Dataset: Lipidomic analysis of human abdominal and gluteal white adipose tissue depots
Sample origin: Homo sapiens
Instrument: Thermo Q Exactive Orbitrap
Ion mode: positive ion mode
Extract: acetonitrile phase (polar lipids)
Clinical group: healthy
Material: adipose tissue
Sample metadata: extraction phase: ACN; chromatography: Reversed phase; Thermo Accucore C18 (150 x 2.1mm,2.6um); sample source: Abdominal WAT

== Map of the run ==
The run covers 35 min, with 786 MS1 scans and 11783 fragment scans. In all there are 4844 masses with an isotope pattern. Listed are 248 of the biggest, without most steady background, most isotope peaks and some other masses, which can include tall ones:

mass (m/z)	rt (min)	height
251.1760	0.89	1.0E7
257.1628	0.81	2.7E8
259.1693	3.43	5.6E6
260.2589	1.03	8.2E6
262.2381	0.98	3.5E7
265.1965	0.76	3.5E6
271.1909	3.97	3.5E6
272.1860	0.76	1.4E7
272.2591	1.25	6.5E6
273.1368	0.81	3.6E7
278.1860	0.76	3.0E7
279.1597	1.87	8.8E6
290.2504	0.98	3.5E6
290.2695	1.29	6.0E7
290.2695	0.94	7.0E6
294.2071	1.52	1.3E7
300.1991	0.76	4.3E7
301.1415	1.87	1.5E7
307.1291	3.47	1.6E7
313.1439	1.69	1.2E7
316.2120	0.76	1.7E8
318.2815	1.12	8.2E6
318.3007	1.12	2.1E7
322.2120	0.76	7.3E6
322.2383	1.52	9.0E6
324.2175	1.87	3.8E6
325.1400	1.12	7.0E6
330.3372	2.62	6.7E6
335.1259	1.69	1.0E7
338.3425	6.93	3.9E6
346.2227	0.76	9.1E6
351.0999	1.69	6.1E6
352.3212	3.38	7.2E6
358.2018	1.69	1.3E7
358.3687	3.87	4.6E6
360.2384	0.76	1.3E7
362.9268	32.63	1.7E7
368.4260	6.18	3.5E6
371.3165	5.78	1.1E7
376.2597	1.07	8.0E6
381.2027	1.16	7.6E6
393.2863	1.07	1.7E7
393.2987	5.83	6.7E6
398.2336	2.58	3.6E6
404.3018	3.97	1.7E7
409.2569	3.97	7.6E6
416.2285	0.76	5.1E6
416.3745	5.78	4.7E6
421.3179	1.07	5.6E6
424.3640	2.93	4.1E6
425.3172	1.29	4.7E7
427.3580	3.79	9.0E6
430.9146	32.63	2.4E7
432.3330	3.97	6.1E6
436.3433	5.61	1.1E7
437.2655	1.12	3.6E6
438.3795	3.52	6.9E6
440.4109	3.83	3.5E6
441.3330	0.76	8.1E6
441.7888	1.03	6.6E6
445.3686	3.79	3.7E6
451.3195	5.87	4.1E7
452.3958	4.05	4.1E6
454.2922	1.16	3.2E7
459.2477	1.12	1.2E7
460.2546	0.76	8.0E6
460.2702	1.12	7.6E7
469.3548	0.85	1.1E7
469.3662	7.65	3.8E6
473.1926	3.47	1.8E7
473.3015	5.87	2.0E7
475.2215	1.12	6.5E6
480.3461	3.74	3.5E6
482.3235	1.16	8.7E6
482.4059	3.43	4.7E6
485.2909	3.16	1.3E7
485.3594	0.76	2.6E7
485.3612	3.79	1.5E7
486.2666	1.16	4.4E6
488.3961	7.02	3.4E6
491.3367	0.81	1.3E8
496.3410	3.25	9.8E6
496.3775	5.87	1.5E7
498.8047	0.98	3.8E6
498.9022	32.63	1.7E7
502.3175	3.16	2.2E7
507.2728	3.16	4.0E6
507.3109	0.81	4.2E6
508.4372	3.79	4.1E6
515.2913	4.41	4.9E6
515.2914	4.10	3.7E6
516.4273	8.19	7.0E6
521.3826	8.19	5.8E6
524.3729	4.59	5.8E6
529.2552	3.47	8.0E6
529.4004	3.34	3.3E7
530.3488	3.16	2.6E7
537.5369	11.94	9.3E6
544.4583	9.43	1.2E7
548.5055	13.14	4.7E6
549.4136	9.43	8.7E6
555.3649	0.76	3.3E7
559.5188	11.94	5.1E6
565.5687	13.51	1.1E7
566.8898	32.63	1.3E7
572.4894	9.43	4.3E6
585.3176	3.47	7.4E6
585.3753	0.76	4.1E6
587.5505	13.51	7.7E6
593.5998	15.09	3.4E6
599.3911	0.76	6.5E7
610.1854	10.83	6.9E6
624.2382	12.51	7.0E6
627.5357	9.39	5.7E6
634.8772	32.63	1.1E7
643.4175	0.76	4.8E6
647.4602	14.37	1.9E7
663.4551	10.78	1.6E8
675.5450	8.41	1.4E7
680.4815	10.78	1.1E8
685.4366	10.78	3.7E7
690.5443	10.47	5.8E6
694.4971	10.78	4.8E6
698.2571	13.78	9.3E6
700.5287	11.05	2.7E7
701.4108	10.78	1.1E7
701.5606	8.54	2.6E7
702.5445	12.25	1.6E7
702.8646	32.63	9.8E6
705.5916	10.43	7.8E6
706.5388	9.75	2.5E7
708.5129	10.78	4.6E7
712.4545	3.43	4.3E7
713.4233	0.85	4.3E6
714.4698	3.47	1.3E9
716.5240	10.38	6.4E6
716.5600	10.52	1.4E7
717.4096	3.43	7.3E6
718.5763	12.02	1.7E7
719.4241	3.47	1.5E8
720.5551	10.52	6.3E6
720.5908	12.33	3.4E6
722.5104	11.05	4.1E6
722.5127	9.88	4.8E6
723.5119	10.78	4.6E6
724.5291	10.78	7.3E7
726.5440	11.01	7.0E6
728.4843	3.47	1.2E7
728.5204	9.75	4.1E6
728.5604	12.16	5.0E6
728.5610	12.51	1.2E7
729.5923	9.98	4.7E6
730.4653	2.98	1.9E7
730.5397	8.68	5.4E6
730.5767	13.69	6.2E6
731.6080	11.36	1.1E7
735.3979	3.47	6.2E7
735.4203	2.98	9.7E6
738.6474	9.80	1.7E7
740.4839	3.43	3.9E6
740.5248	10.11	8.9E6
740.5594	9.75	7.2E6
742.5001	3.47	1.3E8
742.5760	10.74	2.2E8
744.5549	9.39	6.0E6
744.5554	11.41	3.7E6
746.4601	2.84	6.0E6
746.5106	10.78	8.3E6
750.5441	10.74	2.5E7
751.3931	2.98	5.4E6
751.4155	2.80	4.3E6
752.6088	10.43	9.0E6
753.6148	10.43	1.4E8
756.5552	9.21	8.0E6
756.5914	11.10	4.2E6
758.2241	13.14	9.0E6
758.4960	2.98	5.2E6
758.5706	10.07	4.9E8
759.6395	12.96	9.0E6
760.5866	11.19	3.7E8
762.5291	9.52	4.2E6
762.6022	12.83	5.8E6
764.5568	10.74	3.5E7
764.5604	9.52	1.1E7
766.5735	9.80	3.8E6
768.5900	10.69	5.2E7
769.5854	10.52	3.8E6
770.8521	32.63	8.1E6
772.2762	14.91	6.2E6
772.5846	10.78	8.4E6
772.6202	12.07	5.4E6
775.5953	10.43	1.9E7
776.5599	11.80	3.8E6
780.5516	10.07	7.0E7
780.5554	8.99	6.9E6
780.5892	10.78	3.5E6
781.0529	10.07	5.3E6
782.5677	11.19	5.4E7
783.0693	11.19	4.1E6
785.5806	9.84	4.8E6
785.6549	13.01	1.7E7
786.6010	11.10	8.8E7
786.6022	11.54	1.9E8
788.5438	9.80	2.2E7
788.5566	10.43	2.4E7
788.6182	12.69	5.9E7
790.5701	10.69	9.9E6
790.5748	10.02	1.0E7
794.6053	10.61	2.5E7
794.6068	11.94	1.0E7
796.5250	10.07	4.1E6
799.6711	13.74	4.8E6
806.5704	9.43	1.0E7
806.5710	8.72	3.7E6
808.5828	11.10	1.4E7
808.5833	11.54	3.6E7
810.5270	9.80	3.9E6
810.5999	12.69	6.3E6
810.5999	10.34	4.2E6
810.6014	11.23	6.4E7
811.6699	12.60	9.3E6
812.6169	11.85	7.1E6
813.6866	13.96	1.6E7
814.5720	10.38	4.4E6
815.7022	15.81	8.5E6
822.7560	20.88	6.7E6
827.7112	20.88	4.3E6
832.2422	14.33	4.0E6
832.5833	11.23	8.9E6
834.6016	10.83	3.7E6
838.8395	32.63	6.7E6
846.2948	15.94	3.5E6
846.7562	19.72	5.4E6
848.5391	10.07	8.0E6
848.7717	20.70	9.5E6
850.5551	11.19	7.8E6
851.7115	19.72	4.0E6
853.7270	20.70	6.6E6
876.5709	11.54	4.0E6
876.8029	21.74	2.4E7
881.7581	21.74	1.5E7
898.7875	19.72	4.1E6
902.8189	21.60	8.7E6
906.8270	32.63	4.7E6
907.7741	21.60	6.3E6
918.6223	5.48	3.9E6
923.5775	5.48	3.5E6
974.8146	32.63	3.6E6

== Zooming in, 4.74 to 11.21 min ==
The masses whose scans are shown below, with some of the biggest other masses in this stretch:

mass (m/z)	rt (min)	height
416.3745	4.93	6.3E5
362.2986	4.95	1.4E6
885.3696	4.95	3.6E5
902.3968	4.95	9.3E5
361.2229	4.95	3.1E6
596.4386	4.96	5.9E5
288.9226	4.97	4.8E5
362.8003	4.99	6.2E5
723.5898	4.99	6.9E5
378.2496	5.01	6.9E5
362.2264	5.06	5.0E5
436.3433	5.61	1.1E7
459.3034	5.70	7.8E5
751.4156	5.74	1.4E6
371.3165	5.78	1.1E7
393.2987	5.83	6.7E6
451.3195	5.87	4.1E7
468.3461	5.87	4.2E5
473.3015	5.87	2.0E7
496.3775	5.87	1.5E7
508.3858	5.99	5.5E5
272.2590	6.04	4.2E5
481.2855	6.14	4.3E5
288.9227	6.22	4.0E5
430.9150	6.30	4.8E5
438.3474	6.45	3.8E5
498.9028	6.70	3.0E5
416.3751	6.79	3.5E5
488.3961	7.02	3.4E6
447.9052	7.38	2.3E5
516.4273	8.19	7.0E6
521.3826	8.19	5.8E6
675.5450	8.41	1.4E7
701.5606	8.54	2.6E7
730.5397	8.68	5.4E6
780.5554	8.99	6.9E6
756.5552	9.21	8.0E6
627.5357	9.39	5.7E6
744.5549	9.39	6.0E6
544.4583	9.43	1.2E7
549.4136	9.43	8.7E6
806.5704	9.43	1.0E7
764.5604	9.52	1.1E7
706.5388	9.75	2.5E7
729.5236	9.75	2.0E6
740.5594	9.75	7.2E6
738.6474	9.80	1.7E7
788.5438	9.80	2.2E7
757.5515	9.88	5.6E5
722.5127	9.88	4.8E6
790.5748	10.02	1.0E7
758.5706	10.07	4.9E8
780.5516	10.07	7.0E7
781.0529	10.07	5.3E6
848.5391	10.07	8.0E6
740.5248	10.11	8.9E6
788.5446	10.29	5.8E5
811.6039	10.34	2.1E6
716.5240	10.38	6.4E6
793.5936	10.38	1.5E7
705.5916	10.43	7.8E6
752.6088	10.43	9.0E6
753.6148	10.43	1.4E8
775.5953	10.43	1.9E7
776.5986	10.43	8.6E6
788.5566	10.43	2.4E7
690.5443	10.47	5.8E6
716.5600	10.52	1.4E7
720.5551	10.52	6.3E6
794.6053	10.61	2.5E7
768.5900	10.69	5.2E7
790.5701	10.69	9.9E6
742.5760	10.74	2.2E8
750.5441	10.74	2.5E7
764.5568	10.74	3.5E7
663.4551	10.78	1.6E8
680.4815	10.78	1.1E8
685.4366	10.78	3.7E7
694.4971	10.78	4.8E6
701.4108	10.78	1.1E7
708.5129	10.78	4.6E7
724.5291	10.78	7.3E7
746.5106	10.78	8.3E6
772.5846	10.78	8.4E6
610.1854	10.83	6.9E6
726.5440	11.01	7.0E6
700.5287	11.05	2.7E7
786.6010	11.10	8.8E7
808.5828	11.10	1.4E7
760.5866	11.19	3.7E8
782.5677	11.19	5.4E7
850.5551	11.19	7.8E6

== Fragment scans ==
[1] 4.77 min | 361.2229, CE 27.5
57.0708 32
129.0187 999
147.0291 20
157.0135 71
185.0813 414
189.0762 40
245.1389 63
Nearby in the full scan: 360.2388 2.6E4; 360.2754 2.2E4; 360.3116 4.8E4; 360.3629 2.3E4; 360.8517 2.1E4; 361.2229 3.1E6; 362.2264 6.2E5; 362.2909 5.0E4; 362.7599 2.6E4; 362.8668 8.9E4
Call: Level 2: Tributyl citrate | C18H32O7 | [M+H]+ | CCCCOC(=O)CC(O)(CC(=O)OCCCC)C(=O)OCCCC.
Fragment ions: m/z 185.0813 C9H13O4+; m/z 157.0135 C6H5O5+; m/z 129.0187 C5H5O4+; m/z 57.0708 C4H9+ from *CCCC

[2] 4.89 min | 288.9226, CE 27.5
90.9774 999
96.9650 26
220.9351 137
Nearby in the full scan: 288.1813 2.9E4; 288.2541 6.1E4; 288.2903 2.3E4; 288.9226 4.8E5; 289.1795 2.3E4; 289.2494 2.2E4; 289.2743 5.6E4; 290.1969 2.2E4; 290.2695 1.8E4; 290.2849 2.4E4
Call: Reads as inorganic or metal-containing ion.

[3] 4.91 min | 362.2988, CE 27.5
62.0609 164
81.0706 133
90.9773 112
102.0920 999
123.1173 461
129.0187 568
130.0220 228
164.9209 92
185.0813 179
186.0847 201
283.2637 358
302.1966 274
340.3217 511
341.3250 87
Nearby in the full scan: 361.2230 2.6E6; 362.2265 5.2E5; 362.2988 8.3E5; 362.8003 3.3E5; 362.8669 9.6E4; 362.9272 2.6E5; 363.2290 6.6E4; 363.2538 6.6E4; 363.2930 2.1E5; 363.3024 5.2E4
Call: Reads as multiply charged ion. This ion alone may not settle the call.

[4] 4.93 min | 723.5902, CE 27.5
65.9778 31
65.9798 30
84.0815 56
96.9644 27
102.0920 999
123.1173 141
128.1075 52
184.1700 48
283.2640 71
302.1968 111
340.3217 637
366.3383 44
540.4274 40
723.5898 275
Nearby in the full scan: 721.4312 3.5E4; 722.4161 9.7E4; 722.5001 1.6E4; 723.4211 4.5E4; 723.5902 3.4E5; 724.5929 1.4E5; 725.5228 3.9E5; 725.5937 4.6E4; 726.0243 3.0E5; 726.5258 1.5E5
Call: Ion C42H79N2O7+, likely [M+H]+ of C42H78N2O7; structure open.
Fragment ions: m/z 723.5898 C42H79N2O7+ precursor; m/z 540.4274 C31H58NO6+; m/z 366.3383 C23H44NO2+; m/z 340.3217 C21H42NO2+; m/z 302.1968 C15H28NO5+; m/z 283.2640 C18H35O2+; m/z 184.1700 C11H22NO+; m/z 128.1075 C7H14NO+; m/z 123.1173 C9H15+; m/z 102.0920 C5H12NO+; m/z 84.0815 C5H10N+
Possible structures for C42H78N2O7 [M+H]+ (probability): CCCCCCCCCCCCCCCC(=O)OCCN1C(C)(C)CC(OC(=O)CCC(=O)OC2CC(C)(C)N(CCO)C(C)(C)C2)CC1(C)C (in silico) (0.19); something else (0.81)

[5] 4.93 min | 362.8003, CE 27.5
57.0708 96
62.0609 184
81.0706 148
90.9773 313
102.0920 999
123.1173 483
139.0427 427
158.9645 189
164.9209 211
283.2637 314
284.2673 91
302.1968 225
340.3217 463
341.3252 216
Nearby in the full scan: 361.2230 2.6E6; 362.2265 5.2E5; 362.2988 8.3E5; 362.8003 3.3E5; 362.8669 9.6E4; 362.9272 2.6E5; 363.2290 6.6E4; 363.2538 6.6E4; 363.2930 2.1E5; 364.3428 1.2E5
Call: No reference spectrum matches. Formula: undetermined. Fragments with one fitting formula: 123.1173 C9H15+, 102.0920 C5H12NO+, 81.0706 C6H9+. The spectrum may be mixed.

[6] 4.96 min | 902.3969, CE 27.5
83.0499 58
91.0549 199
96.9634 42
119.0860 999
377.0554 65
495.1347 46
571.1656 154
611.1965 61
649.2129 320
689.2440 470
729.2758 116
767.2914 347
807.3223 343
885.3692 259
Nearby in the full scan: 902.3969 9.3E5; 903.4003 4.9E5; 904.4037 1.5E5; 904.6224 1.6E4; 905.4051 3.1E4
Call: Best ion formula, uncertain: C53H62NO8P2+. This ion alone may not settle the call.
Fragment ions: m/z 885.3692 C53H59O8P2+ (loss of NH3); m/z 807.3223 C47H53O8P2+ (loss of C6H9N); m/z 767.2914 C44H49O8P2+; m/z 729.2758 C41H47O8P2+; m/z 689.2440 C38H43O8P2+; m/z 649.2129 C35H39O8P2+; m/z 571.1656 C29H33O8P2+; m/z 495.1347 C23H29O8P2+; m/z 377.0554 C14H19O8P2+; m/z 119.0860 C9H11+; m/z 91.0549 C7H7+; m/z 83.0499 C5H7O+

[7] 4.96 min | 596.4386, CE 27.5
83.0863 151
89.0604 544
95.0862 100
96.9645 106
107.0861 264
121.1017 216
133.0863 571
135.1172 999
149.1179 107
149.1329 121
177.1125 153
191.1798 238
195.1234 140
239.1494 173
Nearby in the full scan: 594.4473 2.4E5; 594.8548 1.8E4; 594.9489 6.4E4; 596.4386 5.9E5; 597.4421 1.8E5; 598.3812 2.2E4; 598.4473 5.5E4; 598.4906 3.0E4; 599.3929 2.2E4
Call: Best ion formula, uncertain: C30H62NO10+.
Fragment ions: m/z 239.1494 C10H23O6+; m/z 195.1234 C8H19O5+; m/z 191.1798 C14H23+; m/z 177.1125 C8H17O4+; m/z 149.1329 C11H17+; m/z 149.1179 C7H17O3+; m/z 135.1172 C10H15+; m/z 133.0863 C6H13O3+; m/z 121.1017 C9H13+; m/z 107.0861 C8H11+; m/z 95.0862 C7H11+; m/z 89.0604 C4H9O2+; m/z 83.0863 C6H11+

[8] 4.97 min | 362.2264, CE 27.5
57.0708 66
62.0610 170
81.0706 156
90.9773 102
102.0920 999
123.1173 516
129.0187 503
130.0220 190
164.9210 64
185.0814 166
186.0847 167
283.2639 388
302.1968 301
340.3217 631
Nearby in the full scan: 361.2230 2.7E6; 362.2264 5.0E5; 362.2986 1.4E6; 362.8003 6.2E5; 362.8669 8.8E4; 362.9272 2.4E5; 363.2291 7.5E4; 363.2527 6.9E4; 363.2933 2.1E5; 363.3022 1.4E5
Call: Composition C18H33O7+; not identified further. What was isolated is the M+1 isotope of that ion. The spectrum may be mixed.

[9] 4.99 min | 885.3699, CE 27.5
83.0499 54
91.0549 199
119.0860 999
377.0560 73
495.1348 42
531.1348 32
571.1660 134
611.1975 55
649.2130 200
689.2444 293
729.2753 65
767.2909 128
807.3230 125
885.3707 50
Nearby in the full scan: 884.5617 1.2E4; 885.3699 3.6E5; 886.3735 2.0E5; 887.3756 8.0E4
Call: Appears at about the same time as scan 6, whose fragments include this mass, so it may be a piece broken off in the ion source. From this scan alone: Tentatively CC(C)(c1ccccc1)c1ccc(OP2(=O)OCC3(CO2)COP(=O)(Oc2ccc(C(C)(C)c4ccccc4)cc2C(C)(C)c2ccccc2)OC3)c(C(C)(C)c2ccccc2)c1 (C53H58O8P2, [M+H]+).
Fragment ions: m/z 885.3707 C53H59O8P2+ precursor; m/z 807.3230 C47H53O8P2+ (loss of C6H6); m/z 767.2909 C44H49O8P2+; m/z 729.2753 C41H47O8P2+; m/z 689.2444 C38H43O8P2+; m/z 649.2130 C35H39O8P2+; m/z 611.1975 C32H37O8P2+; m/z 571.1660 C29H33O8P2+; m/z 495.1348 C23H29O8P2+; m/z 377.0560 C14H19O8P2+; m/z 119.0860 C9H11+; m/z 91.0549 C7H7+; m/z 83.0499 C5H7O+
Possible structures for C53H58O8P2 [M+H]+ (probability): CC(C)(c1ccccc1)c1ccc(OP2(=O)OCC3(CO2)COP(=O)(Oc2ccc(C(C)(C)c4ccccc4)cc2C(C)(C)c2ccccc2)OC3)c(C(C)(C)c2ccccc2)c1 (0.57); something else (0.43)

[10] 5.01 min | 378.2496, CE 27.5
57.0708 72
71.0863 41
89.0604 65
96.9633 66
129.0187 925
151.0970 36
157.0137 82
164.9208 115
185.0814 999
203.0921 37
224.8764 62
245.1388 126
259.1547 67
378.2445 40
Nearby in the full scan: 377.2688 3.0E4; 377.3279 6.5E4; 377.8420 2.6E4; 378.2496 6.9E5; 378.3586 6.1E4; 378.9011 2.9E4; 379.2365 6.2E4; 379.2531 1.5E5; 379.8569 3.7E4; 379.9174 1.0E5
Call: [M+NH4]+ of C18H32O7, probably Tributyl citrate, CCCCOC(=O)CC(O)(CC(=O)OCCCC)C(=O)OCCCC.
Fragment ions: m/z 259.1547 C13H23O5+; m/z 245.1388 C12H21O5+ from *C(O)(CC(=O)OCCCC)C(=O)OCCCC; m/z 185.0814 C9H13O4+; m/z 157.0137 C6H5O5+; m/z 129.0187 C5H5O4+; m/z 89.0604 C4H9O2+; m/z 71.0863 C5H11+; m/z 57.0708 C4H9+ from *CCCC
Possible structures for C18H32O7 [M+NH4]+ (probability): Tributyl citrate, CCCCOC(=O)CC(O)(CC(=O)OCCCC)C(=O)OCCCC (0.72); tris(2-methylpropyl) 2-hydroxypropane-1,2,3-tricarboxylate, CC(C)COC(=O)CC(O)(CC(=O)OCC(C)C)C(=O)OCC(C)C (0.05); dibutyl 2-(1-butylperoxyethenyl)-2-hydroxybutanedioate, C=C(OOCCCC)C(O)(CC(=O)OCCCC)C(=O)OCCCC (0.03); something else (0.20)

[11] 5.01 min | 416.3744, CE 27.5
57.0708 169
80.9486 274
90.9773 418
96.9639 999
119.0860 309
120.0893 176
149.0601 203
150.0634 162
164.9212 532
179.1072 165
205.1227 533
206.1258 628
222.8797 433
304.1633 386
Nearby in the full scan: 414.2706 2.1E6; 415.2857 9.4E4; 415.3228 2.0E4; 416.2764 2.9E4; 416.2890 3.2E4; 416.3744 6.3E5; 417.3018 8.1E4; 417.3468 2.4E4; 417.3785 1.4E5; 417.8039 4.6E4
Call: Ion C24H50NO4+, likely [M+NH4]+ of C24H46O4; structure open. Some main peaks are unassigned, so the spectrum may be mixed.

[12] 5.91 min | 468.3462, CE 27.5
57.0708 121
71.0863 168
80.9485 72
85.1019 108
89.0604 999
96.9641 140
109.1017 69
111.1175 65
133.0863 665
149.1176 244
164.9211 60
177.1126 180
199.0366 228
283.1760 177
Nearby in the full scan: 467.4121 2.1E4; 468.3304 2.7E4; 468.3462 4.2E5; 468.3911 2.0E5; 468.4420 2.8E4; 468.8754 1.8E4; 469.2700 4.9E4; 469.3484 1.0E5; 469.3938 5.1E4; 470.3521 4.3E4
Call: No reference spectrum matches. Formula candidates: C23H51NO6P+ 0.64. If right, neutral C23H50NO6P, [M+H]+. If C23H51NO6P+: fragments: 199.0366 C5H12O6P+, 149.1176 C7H17O3+, 111.1175 C8H15+, 109.1017 C8H13+, 85.1019 C6H13+, 71.0863 C5H11+, 57.0708 C4H9+.

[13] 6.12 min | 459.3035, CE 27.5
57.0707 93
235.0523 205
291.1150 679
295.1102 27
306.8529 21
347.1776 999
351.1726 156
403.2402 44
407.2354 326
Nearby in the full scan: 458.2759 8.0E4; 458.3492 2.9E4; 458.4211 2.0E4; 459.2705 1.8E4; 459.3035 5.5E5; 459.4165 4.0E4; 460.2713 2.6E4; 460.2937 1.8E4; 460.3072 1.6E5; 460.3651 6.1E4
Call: Tentatively bis(2,4-ditert-butylphenyl) hydrogen phosphite, CC(C)(C)c1ccc(OP(O)Oc2ccc(C(C)(C)C)cc2C(C)(C)C)c(C(C)(C)C)c1 (C28H43O3P, [M+H]+).
Fragment ions: m/z 403.2402 C24H36O3P+ (loss of C4H8); m/z 347.1776 C20H28O3P+; m/z 291.1150 C16H20O3P+; m/z 235.0523 C12H12O3P+; m/z 57.0707 C4H9+
Possible structures for C28H43O3P [M+H]+ (probability): bis(2,4-ditert-butylphenyl) hydrogen phosphite, CC(C)(C)c1ccc(OP(O)Oc2ccc(C(C)(C)C)cc2C(C)(C)C)c(C(C)(C)C)c1 (0.60); something else (0.40)

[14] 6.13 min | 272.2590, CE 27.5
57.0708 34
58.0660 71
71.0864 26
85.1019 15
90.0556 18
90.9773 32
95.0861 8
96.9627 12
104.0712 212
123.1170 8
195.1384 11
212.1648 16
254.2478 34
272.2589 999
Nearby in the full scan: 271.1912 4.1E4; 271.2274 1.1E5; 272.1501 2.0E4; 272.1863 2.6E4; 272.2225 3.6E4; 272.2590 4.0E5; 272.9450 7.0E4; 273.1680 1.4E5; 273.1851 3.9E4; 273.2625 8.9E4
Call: Likely 2-(Dodecyldimethylammonio)acetate, CCCCCCCCCCCC[N+](C)(C)CC(=O)[O-] or a close isomer (C16H33NO2, [M+H]+).
Fragment ions: m/z 272.2589 C16H34NO2+ precursor; m/z 254.2478 C16H32NO+ (loss of H2O); m/z 104.0712 C4H10NO2+; m/z 90.0556 C3H8NO2+; m/z 85.1019 C6H13+; m/z 71.0864 C5H11+; m/z 58.0660 C3H8N+; m/z 57.0708 C4H9+

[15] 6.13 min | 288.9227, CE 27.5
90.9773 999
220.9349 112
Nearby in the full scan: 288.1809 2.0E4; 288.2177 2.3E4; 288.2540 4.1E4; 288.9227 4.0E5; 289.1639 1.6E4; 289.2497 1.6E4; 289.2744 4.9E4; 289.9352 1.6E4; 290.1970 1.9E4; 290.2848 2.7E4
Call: Reads as inorganic or metal-containing ion. A better scan would help confirm this.

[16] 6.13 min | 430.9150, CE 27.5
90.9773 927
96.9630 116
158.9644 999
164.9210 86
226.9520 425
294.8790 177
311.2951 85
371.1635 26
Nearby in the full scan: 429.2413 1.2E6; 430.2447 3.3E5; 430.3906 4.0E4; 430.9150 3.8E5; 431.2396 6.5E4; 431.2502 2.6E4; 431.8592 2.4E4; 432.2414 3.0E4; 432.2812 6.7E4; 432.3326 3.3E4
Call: Reads as salt cluster ion.

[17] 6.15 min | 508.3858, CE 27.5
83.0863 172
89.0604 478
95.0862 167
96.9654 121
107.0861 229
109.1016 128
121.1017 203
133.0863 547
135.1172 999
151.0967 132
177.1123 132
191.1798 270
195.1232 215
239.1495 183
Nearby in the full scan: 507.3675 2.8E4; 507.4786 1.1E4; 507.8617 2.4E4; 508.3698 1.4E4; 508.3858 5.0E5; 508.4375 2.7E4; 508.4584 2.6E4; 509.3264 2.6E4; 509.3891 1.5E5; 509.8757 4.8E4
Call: Ion C26H54NO8+, likely [M+NH4]+ of C26H50O8; structure open.
Fragment ions: m/z 239.1495 C10H23O6+; m/z 195.1232 C8H19O5+; m/z 191.1798 C14H23+; m/z 177.1123 C8H17O4+; m/z 151.0967 C6H15O4+; m/z 135.1172 C10H15+; m/z 133.0863 C6H13O3+; m/z 121.1017 C9H13+; m/z 109.1016 C8H13+; m/z 107.0861 C8H11+; m/z 95.0862 C7H11+; m/z 89.0604 C4H9O2+; m/z 83.0863 C6H11+

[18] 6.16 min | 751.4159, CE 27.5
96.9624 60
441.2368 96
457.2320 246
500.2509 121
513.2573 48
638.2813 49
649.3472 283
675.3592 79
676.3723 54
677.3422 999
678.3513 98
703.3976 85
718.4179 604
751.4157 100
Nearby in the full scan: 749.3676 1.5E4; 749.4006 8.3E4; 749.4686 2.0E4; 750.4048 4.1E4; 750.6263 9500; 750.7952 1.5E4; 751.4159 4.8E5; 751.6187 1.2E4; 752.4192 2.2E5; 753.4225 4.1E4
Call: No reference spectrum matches. Formula candidates: C35H64N2O13P+ 0.18.

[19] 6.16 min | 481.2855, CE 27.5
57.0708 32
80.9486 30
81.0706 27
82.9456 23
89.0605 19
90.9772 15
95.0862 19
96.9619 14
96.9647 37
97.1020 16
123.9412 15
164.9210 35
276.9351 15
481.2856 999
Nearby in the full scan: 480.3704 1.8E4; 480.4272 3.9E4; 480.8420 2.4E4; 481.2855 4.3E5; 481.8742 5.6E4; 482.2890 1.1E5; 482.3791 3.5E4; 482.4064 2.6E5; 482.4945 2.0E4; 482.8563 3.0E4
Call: Best ion formula, uncertain: C28H43NaO3P+. This ion alone may not settle the call.

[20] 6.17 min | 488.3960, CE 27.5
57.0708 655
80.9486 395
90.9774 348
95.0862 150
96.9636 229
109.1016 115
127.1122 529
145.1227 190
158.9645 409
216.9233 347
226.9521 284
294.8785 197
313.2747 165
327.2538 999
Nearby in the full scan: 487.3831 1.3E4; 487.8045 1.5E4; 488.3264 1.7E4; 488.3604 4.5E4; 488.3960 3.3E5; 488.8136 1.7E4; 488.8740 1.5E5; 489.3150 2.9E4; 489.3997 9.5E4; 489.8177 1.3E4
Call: Best ion formula, uncertain: C27H54NO6+.
Fragment ions: m/z 327.2538 C19H35O4+; m/z 313.2747 C19H37O3+; m/z 145.1227 C8H17O2+; m/z 127.1122 C8H15O+; m/z 109.1016 C8H13+; m/z 95.0862 C7H11+; m/z 57.0708 C4H9+

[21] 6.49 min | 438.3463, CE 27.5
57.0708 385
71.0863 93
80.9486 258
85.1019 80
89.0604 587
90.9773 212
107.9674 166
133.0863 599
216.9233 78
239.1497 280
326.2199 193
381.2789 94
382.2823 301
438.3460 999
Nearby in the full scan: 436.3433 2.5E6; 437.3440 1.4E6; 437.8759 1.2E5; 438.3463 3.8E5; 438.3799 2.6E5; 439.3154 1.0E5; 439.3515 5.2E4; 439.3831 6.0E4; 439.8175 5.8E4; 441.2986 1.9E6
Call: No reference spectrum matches. Formula: undetermined. Fragments with one fitting formula: 133.0863 C6H13O3+, 89.0604 C4H9O2+, 85.1019 C6H13+. Often a marker: 133.0863 (polyethylene glycol unit), 89.0604 (polyethylene glycol unit); isomers are possible. The spectrum may be mixed.

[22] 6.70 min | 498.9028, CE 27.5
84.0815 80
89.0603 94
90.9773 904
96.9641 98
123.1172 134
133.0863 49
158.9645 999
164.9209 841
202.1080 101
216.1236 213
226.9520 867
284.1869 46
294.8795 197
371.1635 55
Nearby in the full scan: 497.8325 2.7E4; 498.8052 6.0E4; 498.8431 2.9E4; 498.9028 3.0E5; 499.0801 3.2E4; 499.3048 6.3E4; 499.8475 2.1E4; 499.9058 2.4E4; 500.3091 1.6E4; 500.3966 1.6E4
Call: Reads as salt cluster ion.

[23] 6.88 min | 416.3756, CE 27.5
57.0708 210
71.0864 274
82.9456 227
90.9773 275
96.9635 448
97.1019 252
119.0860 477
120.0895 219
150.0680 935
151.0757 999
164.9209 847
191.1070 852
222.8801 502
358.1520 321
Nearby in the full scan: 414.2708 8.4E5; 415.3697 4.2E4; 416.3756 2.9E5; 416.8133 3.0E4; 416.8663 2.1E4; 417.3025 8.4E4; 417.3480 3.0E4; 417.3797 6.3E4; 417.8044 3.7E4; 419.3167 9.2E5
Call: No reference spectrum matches. Formula candidates: C24H50NO4+ 0.17. Fragments with one fitting formula: 119.0860 C9H11+, 97.1019 C7H13+.

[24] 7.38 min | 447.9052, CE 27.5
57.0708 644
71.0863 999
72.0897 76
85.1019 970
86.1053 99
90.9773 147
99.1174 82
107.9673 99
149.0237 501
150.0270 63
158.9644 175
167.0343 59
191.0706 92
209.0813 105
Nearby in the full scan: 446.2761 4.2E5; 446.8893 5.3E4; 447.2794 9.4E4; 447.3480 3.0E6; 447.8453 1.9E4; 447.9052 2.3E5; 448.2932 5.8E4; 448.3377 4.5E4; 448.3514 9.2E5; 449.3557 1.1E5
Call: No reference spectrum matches. Formula: undetermined. Fragments with one fitting formula: 99.1174 C7H15+, 85.1019 C6H13+. The spectrum may be mixed.

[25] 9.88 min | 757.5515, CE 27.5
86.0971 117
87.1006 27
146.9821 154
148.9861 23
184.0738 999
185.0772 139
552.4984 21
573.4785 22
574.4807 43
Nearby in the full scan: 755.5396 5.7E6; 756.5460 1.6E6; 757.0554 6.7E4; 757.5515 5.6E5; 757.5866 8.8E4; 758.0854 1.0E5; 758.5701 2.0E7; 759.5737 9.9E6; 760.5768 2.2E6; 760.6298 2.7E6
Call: Best ion formula, uncertain: C41H78N2O8P+. This ion alone may not settle the call.
Fragment ions: m/z 184.0738 C5H15NO4P+; m/z 86.0971 C5H12N+

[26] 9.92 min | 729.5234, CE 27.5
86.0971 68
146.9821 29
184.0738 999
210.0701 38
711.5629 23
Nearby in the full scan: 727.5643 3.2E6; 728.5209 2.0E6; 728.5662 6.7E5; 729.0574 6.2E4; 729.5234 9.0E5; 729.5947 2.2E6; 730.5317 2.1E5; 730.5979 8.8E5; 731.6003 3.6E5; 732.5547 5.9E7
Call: Best ion formula, uncertain: C38H76NNaO8P+. What was isolated is the M+1 isotope of that ion. The spectrum may be mixed.

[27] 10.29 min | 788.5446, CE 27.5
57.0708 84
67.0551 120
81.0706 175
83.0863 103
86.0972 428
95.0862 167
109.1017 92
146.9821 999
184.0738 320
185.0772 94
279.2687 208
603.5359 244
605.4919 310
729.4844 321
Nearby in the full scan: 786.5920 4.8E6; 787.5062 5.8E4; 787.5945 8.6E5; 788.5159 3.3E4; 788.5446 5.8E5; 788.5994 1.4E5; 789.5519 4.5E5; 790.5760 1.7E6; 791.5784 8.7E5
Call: Composition C42H79NO10P+; not identified further. A better scan would help confirm this.
Fragment ions: m/z 605.4919 C34H70O6P+; m/z 603.5359 C39H71O4+; m/z 279.2687 C19H35O+; m/z 184.0738 C5H15NO4P+; m/z 109.1017 C8H13+; m/z 95.0862 C7H11+; m/z 86.0972 C5H12N+; m/z 83.0863 C6H11+; m/z 81.0706 C6H9+; m/z 67.0551 C5H7+; m/z 57.0708 C4H9+

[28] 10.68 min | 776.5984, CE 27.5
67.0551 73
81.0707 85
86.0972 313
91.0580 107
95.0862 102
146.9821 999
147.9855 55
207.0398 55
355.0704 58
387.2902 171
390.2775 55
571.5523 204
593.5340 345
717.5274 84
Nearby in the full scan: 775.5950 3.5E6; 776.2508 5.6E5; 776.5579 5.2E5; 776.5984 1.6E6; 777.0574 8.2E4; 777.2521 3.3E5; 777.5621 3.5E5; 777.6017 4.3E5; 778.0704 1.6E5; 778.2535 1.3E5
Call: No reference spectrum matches. Formula: undetermined. Fragments with one fitting formula: 95.0862 C7H11+, 86.0972 C5H12N+, 81.0707 C6H9+.

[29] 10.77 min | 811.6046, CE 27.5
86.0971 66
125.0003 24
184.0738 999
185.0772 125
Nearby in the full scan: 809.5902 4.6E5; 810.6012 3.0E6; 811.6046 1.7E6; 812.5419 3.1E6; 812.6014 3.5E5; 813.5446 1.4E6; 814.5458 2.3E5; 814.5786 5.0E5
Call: Probably PC 38:4, C46H84NO8P, as [M+H]+. What was isolated is the M+1 isotope of that ion.

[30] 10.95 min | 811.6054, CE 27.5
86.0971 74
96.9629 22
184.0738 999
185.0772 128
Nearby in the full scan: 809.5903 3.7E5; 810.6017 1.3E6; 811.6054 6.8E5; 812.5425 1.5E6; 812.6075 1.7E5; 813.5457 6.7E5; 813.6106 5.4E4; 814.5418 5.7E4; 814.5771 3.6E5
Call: Probably PC 38:4, C46H84NO8P, as [M+H]+. What was isolated is the M+1 isotope of that ion.

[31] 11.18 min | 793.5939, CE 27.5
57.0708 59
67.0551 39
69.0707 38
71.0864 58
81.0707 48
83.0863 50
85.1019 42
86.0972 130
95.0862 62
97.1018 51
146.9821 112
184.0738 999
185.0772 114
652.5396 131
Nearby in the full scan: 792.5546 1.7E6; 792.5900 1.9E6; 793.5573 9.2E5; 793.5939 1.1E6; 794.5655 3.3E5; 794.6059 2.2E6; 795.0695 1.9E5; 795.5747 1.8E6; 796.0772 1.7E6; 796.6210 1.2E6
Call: Probably PC O-38:6, C46H82NO7P, as [M+H]+. What was isolated is the M+1 isotope of that ion.

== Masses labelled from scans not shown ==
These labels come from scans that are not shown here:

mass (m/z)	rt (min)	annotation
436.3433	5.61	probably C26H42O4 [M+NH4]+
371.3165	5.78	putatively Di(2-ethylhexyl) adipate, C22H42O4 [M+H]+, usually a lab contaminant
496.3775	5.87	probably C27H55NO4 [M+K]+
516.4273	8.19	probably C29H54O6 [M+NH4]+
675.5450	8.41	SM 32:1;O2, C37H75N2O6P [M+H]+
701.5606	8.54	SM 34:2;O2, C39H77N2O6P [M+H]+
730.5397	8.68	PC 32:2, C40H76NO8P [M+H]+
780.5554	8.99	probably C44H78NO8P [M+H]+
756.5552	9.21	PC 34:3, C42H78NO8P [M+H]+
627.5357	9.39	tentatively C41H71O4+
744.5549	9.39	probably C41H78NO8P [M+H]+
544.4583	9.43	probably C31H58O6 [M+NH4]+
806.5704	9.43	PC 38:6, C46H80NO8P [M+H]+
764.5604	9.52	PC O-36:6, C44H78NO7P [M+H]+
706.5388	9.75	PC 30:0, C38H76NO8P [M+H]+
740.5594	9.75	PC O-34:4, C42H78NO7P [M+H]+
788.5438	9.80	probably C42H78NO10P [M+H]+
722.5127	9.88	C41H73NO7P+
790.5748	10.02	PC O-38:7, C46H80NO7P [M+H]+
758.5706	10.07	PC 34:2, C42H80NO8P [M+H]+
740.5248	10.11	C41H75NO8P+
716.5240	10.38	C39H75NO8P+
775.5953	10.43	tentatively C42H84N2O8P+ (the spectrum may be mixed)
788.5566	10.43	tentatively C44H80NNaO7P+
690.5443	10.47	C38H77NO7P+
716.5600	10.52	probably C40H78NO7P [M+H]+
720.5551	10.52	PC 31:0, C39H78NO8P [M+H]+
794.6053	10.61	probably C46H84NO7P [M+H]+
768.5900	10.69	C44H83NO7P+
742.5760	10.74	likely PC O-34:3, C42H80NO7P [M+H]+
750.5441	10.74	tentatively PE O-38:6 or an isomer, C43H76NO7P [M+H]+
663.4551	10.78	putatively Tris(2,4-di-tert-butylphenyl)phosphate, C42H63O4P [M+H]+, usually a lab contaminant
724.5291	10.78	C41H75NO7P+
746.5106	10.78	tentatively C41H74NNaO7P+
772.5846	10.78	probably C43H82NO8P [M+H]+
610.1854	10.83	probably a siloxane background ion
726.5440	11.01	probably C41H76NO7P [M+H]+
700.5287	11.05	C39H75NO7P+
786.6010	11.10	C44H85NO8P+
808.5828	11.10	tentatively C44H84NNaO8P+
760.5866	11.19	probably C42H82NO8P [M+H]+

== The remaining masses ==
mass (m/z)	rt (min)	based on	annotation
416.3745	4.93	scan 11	probably C24H46O4 [M+NH4]+ (the spectrum may be mixed)
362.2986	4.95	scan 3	probably a multiply charged ion
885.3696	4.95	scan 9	tentatively CC(C)(c1ccccc1)c1ccc(OP2(=O)OCC3(CO2)COP(=O)(Oc2ccc(C(C)(C)c4ccccc4)cc2C(C)(C)c2ccccc2)OC3)c(C(C)(C)c2ccccc2)c1, C53H58O8P2 [M+H]+, usually a lab contaminant
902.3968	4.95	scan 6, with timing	probably [M+NH4]+ of the molecule that gives 885.3696 (C53H58O8P2), usually a lab contaminant
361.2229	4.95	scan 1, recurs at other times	putatively Tributyl citrate, C18H32O7 [M+H]+, usually a lab contaminant (perhaps background, or a peak's tail)
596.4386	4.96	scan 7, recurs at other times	tentatively C30H62NO10+ (perhaps background, or a peak's tail)
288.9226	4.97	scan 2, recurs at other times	probably an inorganic or metal-containing ion (perhaps background, or a peak's tail)
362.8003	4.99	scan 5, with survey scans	probably an isotope peak of 362.2986
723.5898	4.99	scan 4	probably C42H78N2O7 [M+H]+
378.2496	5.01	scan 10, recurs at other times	likely Tributyl citrate, C18H32O7 [M+NH4]+, usually a lab contaminant (perhaps background, or a peak's tail)
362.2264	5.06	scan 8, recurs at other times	perhaps an isotope peak of C18H33O7+ (perhaps background, or a peak's tail)
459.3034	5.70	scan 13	tentatively bis(2,4-ditert-butylphenyl) hydrogen phosphite, C28H43O3P [M+H]+, usually a lab contaminant
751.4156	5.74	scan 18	not assigned
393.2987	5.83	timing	probably [M+Na]+ of the molecule that gives 371.3165 (putatively Di(2-ethylhexyl) adipate), usually a lab contaminant
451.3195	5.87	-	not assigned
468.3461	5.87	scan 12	not assigned
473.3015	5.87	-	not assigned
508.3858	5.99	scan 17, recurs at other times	probably C26H50O8 [M+NH4]+ (perhaps background, or a peak's tail)
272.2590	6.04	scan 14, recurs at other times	likely 2-(Dodecyldimethylammonio)acetate or an isomer, C16H33NO2 [M+H]+, usually a lab contaminant (perhaps background, or a peak's tail)
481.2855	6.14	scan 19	tentatively C28H43NaO3P+
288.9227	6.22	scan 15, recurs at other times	probably an inorganic or metal-containing ion (perhaps background, or a peak's tail)
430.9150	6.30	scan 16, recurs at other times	probably a salt cluster ion (perhaps background, or a peak's tail)
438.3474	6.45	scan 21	not assigned
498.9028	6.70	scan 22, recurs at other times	probably a salt cluster ion (perhaps background, or a peak's tail)
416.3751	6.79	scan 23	not assigned
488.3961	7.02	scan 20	tentatively C27H54NO6+
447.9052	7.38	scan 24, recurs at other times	not assigned (perhaps background, or a peak's tail)
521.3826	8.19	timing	probably [M+Na]+ of the molecule that gives 516.4273 (C29H54O6)
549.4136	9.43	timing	probably [M+Na]+ of the molecule that gives 544.4583 (C31H58O6)
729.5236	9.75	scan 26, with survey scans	probably an isotope peak of 728.5204
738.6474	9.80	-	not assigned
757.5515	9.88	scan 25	tentatively C41H78N2O8P+
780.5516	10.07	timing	probably [M+Na]+ of the molecule that gives 758.5706 (PC 34:2)
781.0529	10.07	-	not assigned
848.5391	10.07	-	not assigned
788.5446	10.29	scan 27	probably C42H79NO10P+
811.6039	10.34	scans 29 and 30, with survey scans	probably an isotope peak of 810.5999
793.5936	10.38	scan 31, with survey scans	probably an isotope peak of 792.5903
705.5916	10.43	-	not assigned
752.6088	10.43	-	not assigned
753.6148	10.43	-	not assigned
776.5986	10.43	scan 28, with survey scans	probably an isotope peak of 775.5953
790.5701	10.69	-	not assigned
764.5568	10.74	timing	probably [M+Na]+ of the molecule that gives 742.5760 (likely PC O-34:3)
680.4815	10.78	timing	probably [M+NH4]+ of the molecule that gives 663.4551 (putatively Tris(2,4-di-tert-butylphenyl)phosphate), usually a lab contaminant
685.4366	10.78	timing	probably [M+Na]+ of the molecule that gives 663.4551 (putatively Tris(2,4-di-tert-butylphenyl)phosphate), usually a lab contaminant
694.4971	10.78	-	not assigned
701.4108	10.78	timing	probably [M+K]+ of the molecule that gives 663.4551 (putatively Tris(2,4-di-tert-butylphenyl)phosphate), usually a lab contaminant
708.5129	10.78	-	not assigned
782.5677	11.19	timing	probably [M+Na]+ of the molecule that gives 760.5866 (C42H82NO8P)
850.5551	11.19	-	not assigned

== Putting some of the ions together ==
- At 4.95 min, 2 masses probably come from one molecule, tentatively CC(C)(c1ccccc1)c1ccc(OP2(=O)OCC3(CO2)COP(=O)(Oc2ccc(C(C)(C)c4ccccc4)cc2C(C)(C)c2ccccc2)OC3)c(C(C)(C)c2ccccc2)c1 (C53H58O8P2), usually a lab contaminant: 885.3696 [M+H]+ and 902.3968 [M+NH4]+.
- At 5.78 min, 2 masses probably come from one molecule, putatively Di(2-ethylhexyl) adipate (C22H42O4), usually a lab contaminant: 371.3165 [M+H]+ and 393.2987 [M+Na]+.
- At 8.19 min, 2 masses probably come from one molecule, C29H54O6: 516.4273 [M+NH4]+ and 521.3826 [M+Na]+.
- At 9.43 min, 2 masses probably come from one molecule, C31H58O6: 544.4583 [M+NH4]+ and 549.4136 [M+Na]+.
- At 10.07 min, 2 masses probably come from one molecule, PC 34:2 (C42H80NO8P): 758.5706 [M+H]+ and 780.5516 [M+Na]+.
- At 10.74 min, 2 masses probably come from one molecule, likely PC O-34:3 (C42H80NO7P): 742.5760 [M+H]+ and 764.5568 [M+Na]+.
- At 10.78 min, 4 masses probably come from one molecule, putatively Tris(2,4-di-tert-butylphenyl)phosphate (C42H63O4P), usually a lab contaminant: 663.4551 [M+H]+, 685.4366 [M+Na]+, 680.4815 [M+NH4]+ and 701.4108 [M+K]+.
- At 11.19 min, 2 masses probably come from one molecule, C42H82NO8P: 760.5866 [M+H]+ and 782.5677 [M+Na]+.